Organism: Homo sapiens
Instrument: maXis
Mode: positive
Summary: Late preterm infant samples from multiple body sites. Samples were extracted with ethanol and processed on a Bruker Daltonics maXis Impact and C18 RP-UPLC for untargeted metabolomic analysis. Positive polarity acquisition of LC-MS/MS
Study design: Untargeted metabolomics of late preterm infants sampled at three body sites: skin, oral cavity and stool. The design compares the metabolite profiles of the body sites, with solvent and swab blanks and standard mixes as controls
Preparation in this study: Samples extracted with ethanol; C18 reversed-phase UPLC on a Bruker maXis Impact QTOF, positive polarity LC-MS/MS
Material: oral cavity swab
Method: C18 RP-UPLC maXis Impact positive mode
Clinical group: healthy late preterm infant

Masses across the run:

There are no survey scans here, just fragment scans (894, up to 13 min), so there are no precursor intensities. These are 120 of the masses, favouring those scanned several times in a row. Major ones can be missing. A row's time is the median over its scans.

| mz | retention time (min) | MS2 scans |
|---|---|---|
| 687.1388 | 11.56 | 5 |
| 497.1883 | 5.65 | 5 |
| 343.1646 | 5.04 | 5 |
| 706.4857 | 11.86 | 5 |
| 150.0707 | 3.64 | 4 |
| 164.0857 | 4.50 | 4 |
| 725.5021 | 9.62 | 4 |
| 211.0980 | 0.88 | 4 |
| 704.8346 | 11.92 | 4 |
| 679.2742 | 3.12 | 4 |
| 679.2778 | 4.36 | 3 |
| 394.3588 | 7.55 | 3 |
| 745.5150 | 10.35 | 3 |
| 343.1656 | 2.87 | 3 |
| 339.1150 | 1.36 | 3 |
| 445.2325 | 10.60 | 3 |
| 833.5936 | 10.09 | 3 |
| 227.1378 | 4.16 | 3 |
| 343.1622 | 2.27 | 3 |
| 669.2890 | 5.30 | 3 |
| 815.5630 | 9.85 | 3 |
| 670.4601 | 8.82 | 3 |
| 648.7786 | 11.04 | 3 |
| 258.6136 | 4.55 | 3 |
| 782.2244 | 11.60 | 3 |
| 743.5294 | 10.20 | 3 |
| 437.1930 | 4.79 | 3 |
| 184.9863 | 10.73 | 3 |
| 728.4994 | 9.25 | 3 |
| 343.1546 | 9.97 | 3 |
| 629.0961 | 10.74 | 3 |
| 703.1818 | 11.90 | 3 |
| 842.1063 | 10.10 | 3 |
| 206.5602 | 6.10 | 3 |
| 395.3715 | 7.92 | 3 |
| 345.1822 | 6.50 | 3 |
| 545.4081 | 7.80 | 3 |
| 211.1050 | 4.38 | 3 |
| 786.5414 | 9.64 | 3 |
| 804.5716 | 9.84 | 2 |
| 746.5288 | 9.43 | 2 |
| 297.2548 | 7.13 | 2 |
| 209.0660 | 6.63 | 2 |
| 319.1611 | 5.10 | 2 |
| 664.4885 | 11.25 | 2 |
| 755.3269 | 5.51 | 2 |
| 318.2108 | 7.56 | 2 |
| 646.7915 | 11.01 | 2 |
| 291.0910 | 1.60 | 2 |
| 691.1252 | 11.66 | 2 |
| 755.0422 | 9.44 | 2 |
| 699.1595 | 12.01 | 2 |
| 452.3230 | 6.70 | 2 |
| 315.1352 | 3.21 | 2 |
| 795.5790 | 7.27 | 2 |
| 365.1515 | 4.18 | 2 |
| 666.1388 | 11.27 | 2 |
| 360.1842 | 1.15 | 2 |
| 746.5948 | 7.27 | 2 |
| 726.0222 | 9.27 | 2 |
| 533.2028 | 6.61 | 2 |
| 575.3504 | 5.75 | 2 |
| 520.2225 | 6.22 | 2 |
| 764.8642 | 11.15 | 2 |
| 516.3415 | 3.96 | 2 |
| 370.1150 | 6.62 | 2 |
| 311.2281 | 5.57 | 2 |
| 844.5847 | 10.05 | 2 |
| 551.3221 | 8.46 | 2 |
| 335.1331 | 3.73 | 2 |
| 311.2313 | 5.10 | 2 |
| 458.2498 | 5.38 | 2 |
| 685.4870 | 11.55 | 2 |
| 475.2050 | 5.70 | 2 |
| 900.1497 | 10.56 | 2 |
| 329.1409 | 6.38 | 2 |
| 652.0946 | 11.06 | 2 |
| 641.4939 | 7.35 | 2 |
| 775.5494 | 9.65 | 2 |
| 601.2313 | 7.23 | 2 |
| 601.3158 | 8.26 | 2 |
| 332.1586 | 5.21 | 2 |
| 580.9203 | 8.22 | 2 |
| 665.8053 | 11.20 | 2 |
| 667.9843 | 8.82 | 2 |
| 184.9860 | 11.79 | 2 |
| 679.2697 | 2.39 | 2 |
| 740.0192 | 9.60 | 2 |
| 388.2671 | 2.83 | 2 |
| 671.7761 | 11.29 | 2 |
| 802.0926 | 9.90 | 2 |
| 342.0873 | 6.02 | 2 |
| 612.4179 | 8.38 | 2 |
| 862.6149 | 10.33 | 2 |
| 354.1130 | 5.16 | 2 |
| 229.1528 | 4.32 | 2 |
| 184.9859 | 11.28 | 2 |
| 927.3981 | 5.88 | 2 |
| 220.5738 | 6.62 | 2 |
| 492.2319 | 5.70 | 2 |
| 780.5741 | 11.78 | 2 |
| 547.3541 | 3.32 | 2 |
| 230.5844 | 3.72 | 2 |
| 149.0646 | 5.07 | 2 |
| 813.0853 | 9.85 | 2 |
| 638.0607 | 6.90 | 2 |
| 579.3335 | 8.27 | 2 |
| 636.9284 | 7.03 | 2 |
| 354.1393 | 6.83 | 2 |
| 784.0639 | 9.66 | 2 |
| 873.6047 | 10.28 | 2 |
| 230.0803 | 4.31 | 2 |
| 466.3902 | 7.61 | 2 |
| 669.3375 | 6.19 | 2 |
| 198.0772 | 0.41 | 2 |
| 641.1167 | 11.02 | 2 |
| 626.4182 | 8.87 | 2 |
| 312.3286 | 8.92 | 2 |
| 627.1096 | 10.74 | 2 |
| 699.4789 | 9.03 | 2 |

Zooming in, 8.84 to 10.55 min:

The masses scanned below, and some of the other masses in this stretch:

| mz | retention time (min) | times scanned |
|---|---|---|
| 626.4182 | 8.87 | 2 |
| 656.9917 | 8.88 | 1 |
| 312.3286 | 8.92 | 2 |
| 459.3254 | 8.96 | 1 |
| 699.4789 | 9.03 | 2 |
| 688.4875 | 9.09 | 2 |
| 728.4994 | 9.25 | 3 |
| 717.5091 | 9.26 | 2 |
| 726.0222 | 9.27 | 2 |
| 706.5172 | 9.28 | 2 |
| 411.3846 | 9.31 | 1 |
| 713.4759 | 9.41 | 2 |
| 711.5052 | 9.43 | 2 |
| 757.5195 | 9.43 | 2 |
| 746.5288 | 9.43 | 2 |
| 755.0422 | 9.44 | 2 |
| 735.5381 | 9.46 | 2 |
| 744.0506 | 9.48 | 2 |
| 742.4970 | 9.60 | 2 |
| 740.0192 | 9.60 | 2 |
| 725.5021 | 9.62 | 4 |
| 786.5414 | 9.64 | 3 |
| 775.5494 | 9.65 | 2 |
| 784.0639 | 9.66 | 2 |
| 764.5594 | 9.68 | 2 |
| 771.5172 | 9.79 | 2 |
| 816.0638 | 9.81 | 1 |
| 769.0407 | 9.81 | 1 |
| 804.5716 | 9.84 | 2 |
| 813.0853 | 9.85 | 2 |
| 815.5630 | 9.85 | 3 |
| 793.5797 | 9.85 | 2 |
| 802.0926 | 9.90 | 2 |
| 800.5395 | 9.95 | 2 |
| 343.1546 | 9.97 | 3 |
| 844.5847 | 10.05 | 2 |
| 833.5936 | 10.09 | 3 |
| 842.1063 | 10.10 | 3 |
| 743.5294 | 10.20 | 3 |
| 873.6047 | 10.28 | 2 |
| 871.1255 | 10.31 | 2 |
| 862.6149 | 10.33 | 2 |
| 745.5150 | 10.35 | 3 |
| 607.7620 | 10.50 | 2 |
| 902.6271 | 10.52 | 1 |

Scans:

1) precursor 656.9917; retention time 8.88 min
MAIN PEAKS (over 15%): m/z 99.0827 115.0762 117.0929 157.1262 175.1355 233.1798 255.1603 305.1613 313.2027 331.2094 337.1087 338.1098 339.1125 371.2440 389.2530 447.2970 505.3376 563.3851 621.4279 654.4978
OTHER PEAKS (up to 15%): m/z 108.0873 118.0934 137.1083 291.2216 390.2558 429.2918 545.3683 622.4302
By mass alone: 137.1083 C8H13N2+, 117.0929 C6H13O2+.

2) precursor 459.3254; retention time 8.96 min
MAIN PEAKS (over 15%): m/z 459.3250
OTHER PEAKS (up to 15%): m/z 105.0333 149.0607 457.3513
The ion is C30H44NaO2+. Another ion of the same compound would help confirm this.
Peak formulas, by exact mass: 105.0333 C7H5O+; 149.0607 C9H9O2+; 459.3250 precursor

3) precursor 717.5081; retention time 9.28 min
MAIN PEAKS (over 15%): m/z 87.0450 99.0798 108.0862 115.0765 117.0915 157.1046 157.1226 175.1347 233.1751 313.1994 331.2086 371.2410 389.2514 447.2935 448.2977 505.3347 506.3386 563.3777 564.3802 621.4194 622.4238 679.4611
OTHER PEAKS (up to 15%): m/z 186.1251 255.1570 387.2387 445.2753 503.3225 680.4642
By mass alone: 87.0450 C4H7O2+. Ranked ion formulas (unconfirmed): C46H69O6+, score 0.22.

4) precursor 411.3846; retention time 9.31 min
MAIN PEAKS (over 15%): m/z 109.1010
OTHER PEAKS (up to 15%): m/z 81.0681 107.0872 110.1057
The ion is C26H51O3+. Likely class: Fatty Acyls.
Peak formulas, by exact mass: 107.0872 C8H11+; 109.1010 C8H13+

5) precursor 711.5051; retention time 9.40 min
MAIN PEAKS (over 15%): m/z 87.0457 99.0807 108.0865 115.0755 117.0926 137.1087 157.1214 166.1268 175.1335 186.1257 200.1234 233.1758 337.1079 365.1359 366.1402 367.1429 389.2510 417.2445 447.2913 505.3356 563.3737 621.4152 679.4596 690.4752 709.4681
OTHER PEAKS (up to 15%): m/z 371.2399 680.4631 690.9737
Mass differences fit CH5N to 680.4631. By mass alone: 137.1087 C8H13N2+, 87.0457 C4H7O2+.

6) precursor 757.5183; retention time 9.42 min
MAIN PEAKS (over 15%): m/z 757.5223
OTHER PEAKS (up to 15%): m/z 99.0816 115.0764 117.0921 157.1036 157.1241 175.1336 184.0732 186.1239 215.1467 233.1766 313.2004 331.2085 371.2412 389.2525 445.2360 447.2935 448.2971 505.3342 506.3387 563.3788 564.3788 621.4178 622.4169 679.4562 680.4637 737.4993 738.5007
Ion formula probably C42H75N2NaO6P+. Another ion of the same compound would help confirm this.
Peak formulas, by exact mass: 99.0816 C6H11O+; 115.0764 C6H11O2+; 117.0921 C6H13O2+; 157.1241 C9H17O2+; 175.1336 C9H19O3+; 186.1239 C11H17NNa+; 447.2935 C20H45N2NaO5P+; 757.5223 precursor

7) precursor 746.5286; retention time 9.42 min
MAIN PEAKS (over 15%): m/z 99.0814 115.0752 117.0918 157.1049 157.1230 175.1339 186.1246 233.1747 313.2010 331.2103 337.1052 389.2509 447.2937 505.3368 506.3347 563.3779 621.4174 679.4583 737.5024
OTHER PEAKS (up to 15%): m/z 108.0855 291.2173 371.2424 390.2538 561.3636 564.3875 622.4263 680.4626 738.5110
Ranked ion formulas (unconfirmed): C40H77NO9P+, score 0.14.

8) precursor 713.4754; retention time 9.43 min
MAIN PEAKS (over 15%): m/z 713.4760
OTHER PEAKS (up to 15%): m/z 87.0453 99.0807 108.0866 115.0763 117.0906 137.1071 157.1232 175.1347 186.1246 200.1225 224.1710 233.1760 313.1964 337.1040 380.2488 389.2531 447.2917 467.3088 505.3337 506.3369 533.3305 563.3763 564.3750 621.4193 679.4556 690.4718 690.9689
By mass alone: 87.0453 C4H7O2+.

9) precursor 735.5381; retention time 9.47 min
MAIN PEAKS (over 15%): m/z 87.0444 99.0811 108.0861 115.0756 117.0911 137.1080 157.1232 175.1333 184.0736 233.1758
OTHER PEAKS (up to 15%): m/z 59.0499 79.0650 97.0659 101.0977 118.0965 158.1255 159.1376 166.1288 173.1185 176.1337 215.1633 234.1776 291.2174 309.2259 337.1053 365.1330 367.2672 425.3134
Ion formula probably C42H76N2O6P+. This scan alone may not settle the call.
Peak formulas, by exact mass: 59.0499 C3H7O+; 87.0444 C4H7O2+; 97.0659 C6H9O+; 99.0811 C6H11O+; 101.0977 C6H13O+; 115.0756 C6H11O2+; 117.0911 C6H13O2+; 157.1232 C9H17O2+; 159.1376 C9H19O2+; 175.1333 C9H19O3+; 184.0736 C5H15NO4P+; 215.1633 C12H23O3+; 367.2672 C25H35O2+

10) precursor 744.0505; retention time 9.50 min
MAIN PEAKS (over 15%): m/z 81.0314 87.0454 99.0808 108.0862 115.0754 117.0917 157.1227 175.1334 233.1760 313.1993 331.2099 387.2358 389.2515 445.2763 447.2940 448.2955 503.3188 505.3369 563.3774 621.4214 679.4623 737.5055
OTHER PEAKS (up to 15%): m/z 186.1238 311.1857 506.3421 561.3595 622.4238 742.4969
By mass alone: 87.0454 C4H7O2+.

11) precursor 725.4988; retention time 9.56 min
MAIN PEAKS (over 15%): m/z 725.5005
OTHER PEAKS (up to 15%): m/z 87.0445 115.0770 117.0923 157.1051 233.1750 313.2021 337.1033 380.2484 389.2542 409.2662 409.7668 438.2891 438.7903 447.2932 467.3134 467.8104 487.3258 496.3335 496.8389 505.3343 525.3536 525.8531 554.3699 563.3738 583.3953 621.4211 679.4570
Mass differences fit C2H6O to 679.4570. By mass alone: 87.0445 C4H7O2+.

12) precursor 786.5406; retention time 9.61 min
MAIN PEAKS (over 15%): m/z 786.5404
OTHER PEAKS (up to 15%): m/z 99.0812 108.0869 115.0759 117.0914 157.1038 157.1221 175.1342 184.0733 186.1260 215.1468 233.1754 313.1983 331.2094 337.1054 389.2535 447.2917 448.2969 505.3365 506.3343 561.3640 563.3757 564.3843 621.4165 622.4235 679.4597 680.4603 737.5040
Ion formula probably C44H78NNaO7P+. Another ion of the same compound would help confirm this.
Peak formulas, by exact mass: 99.0812 C6H11O+; 115.0759 C6H11O2+; 117.0914 C6H13O2+; 157.1221 C9H17O2+; 175.1342 C9H19O3+; 233.1754 C12H25O4+; 786.5404 precursor

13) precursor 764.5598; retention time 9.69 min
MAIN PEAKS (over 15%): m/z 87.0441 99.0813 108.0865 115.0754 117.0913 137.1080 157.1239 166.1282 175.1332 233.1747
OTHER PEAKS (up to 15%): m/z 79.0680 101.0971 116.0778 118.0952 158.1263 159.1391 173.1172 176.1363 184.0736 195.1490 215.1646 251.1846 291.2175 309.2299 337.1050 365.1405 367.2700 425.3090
Probably PC O-36:6, C44H78NO7P, as [M+H]+. This scan alone may not settle the call.
Peak formulas, by exact mass: 87.0441 C4H7O2+; 99.0813 C6H11O+; 101.0971 C6H13O+; 115.0754 C6H11O2+; 117.0913 C6H13O2+; 157.1239 C9H17O2+; 159.1391 C9H19O2+; 173.1172 C9H17O3+; 175.1332 C9H19O3+; 184.0736 C5H15NO4P+; 215.1646 C12H23O3+; 233.1747 C12H25O4+; 425.3090 C28H41O3+

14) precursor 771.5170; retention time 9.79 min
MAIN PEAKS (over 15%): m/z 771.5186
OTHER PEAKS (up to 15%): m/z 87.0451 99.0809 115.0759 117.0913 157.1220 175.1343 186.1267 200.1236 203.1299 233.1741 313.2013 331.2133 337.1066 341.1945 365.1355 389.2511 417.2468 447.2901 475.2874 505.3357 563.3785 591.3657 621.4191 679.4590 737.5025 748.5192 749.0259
Ion formula probably C42H76O10P+.
Peak formulas, by exact mass: 87.0451 C4H7O2+; 99.0809 C6H11O+; 115.0759 C6H11O2+; 117.0913 C6H13O2+; 157.1220 C9H17O2+; 175.1343 C9H19O3+; 203.1299 C10H19O4+; 233.1741 C12H25O4+; 313.2013 C17H29O5+; 331.2133 C17H31O6+; 447.2901 C23H44O6P+; 591.3657 C30H56O9P+; 679.4590 C35H68O10P+ (C7H8 lost); 771.5186 precursor

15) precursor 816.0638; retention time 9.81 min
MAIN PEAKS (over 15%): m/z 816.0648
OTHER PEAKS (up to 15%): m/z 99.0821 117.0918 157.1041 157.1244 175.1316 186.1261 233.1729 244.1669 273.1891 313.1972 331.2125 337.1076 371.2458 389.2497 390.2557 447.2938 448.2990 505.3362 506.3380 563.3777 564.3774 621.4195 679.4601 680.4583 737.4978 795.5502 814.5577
By mass alone: 157.1244 C9H17O2+.

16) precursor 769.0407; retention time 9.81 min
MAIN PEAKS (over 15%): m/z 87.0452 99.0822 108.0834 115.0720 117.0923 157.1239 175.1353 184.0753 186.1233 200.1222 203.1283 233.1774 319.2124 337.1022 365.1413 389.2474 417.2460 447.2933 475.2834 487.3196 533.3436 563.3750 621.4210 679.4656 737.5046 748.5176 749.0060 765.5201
By mass alone: 99.0822 C6H11O+, 87.0452 C4H7O2+.

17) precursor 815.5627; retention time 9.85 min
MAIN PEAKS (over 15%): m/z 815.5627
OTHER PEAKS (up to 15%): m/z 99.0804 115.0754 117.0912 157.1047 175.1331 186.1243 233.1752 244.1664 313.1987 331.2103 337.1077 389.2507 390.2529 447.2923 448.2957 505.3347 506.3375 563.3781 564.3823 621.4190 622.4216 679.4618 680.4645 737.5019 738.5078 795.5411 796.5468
Ion formula probably C46H81NaO8P+. Another ion of the same compound would help confirm this.

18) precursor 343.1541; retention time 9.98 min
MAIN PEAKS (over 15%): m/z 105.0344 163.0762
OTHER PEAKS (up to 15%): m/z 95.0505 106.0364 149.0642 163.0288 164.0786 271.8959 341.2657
[M+H]+ of C20H22O5; best candidate, uncertain: Di(propylene glycol) dibenzoate, CC(COCC(C)OC(=O)c1ccccc1)OC(=O)c1ccccc1. Likely class: Benzene and substituted derivatives.
Ranked candidates for C20H22O5 [M+H]+: Di(propylene glycol) dibenzoate, CC(COCC(C)OC(=O)c1ccccc1)OC(=O)c1ccccc1 (60%); 2-(2-benzoyloxypropoxy)propyl benzoate, CC(COC(=O)c1ccccc1)OCC(C)OC(=O)c1ccccc1 (11%); 3-(3-benzoyloxypropoxy)propyl benzoate, O=C(OCCCOCCCOC(=O)c1ccccc1)c1ccccc1 (10%); 2-(1-benzoyloxypropan-2-yloxy)propyl benzoate, CC(COC(=O)c1ccccc1)OC(C)COC(=O)c1ccccc1 (9%); other (10%)
Peak formulas, by exact mass: 95.0505 C6H7O+; 105.0344 C7H5O+; 163.0762 C10H11O2+

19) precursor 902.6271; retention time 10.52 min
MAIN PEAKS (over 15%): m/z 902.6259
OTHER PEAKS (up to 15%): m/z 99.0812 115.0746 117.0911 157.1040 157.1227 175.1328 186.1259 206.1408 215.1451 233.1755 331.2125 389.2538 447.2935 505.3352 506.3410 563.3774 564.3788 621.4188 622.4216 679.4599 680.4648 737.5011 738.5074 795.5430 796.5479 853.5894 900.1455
No confident match or formula.

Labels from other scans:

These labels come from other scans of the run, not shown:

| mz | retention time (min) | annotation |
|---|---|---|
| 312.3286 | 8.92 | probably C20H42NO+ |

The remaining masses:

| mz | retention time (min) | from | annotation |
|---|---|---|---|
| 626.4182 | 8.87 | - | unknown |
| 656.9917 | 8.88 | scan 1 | unknown |
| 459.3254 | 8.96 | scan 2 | probably C30H44NaO2+ |
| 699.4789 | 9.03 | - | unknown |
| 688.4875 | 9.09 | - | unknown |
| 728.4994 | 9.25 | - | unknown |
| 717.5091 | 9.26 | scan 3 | unknown |
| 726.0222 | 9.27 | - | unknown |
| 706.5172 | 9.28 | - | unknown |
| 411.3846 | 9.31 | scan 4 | C26H51O3+ |
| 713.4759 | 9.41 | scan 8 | unknown |
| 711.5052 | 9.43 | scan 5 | unknown |
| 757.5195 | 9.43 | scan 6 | tentatively C42H75N2NaO6P+ |
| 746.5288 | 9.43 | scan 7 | unknown |
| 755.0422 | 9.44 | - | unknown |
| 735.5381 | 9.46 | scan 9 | tentatively C42H76N2O6P+ |
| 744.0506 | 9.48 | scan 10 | unknown |
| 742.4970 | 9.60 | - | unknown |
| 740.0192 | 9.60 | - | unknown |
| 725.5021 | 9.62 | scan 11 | unknown |
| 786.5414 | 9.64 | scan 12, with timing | probably [M+Na]+ of the molecule that gives 764.5594 (likely PC O-36:6) |
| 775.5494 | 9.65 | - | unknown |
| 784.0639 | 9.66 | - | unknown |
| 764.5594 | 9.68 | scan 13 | likely PC O-36:6, C44H78NO7P [M+H]+ |
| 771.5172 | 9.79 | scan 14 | tentatively C42H76O10P+ |
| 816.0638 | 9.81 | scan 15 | unknown |
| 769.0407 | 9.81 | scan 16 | unknown |
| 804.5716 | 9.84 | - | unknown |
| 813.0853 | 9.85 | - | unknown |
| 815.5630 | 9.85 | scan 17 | tentatively C46H81NaO8P+ |
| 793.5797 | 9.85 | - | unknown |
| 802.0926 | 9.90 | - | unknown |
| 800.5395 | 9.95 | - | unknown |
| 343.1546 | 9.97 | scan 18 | tentatively Di(propylene glycol) dibenzoate, C20H22O5 [M+H]+, usually a lab contaminant |
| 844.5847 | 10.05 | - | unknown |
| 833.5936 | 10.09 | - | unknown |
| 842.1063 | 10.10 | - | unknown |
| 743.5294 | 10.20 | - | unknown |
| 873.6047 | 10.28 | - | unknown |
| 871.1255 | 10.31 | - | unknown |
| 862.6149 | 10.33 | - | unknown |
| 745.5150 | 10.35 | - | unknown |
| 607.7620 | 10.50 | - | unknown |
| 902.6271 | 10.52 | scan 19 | unknown |

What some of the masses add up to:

- At 9.68 min, 2 masses probably come from one molecule, likely PC O-36:6 (C44H78NO7P): 764.5594 [M+H]+ and 786.5414 [M+Na]+.